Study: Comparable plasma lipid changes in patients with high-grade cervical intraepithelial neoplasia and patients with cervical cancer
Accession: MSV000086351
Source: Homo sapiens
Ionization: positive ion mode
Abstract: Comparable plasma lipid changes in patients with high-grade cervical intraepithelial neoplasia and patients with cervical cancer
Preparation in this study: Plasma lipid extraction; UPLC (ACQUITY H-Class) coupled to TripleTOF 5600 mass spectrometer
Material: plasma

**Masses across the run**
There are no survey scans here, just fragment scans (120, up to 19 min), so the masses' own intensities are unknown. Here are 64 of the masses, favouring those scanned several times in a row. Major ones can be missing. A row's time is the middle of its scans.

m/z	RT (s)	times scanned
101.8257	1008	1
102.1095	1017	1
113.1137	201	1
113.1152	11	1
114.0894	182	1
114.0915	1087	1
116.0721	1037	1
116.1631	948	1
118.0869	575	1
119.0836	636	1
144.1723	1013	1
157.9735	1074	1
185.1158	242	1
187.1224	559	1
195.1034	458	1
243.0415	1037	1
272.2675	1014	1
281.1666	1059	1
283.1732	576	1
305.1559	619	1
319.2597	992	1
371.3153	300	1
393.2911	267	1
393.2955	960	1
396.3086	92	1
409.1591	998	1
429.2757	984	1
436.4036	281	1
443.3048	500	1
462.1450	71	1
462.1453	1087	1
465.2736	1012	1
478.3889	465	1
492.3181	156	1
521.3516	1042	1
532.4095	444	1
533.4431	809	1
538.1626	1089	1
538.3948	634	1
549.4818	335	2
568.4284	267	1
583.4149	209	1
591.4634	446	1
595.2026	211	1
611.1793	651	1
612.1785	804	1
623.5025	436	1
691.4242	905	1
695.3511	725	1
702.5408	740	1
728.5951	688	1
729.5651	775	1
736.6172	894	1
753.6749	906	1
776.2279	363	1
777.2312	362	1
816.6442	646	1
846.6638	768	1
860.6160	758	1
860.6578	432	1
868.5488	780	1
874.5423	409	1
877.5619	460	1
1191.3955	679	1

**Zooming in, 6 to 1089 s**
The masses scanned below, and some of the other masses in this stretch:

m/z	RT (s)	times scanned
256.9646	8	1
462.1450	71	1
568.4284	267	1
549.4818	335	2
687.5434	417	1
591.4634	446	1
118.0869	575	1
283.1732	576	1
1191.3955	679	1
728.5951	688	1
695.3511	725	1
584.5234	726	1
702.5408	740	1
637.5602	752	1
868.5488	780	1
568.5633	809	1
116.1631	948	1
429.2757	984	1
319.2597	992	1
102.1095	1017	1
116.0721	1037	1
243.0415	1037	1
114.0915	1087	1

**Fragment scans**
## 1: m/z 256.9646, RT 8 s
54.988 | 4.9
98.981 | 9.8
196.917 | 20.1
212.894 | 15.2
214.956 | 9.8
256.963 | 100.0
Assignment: Likely inorganic or metal-containing ion. Confidence 0.65.

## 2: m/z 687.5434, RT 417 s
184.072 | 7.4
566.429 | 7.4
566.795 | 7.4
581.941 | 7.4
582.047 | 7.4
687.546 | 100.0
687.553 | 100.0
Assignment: Likely the lipid SM 33:2;O2 (C38H75N2O6P, [M+H]+).

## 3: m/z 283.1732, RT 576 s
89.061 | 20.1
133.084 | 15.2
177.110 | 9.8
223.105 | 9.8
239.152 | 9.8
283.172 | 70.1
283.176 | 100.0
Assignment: Tentative composition C12H27O7+.

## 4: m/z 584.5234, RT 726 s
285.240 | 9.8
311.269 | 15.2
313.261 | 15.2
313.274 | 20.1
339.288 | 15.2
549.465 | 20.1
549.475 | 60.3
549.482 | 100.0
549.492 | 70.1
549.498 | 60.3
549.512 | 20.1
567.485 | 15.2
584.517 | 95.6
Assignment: Tentative composition C35H70NO5+.

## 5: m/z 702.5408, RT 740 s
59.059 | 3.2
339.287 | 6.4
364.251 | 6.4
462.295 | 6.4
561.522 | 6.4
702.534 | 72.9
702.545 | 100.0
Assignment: Ion C39H77NO7P+, likely [M+H]+ of C39H76NO7P; structure open. Confidence 0.82. Class: Glycerophospholipids.
Peaks:
702.545: precursor
561.522: C37H69O3+
462.295: C23H45NO6P+
364.251: C21H34NO4+
339.287: C21H39O3+

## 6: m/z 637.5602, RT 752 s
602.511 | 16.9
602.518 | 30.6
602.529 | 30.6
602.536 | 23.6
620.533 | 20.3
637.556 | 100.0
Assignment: Tentative composition C39H74NO5+. The selected precursor is its M+1 isotope peak. Confidence 0.65.

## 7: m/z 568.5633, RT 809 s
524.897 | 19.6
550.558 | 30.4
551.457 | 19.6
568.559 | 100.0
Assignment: Tentatively the lipid Cer 36:0;O2 (C36H73NO3, [M+H]+).

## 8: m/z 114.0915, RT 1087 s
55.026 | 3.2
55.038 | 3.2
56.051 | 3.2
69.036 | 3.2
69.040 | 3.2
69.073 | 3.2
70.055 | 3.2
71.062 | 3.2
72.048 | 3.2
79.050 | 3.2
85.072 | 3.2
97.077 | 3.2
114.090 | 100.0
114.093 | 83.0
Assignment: Tentative composition C6H12NO+.

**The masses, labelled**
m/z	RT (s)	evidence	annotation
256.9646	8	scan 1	probably an inorganic or metal-containing ion
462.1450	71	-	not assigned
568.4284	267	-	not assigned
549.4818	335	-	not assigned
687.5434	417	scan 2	likely SM 33:2;O2, C38H75N2O6P [M+H]+
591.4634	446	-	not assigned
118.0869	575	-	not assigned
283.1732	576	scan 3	tentatively C12H27O7+
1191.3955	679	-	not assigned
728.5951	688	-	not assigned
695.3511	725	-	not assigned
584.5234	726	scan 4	tentatively C35H70NO5+
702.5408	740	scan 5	probably C39H76NO7P [M+H]+
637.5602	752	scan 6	perhaps an isotope peak of C39H74NO5+
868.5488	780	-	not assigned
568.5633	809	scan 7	tentatively Cer 36:0;O2, C36H73NO3 [M+H]+
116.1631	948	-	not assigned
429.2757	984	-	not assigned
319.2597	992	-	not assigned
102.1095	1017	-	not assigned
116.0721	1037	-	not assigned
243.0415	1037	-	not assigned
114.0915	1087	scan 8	tentatively C6H12NO+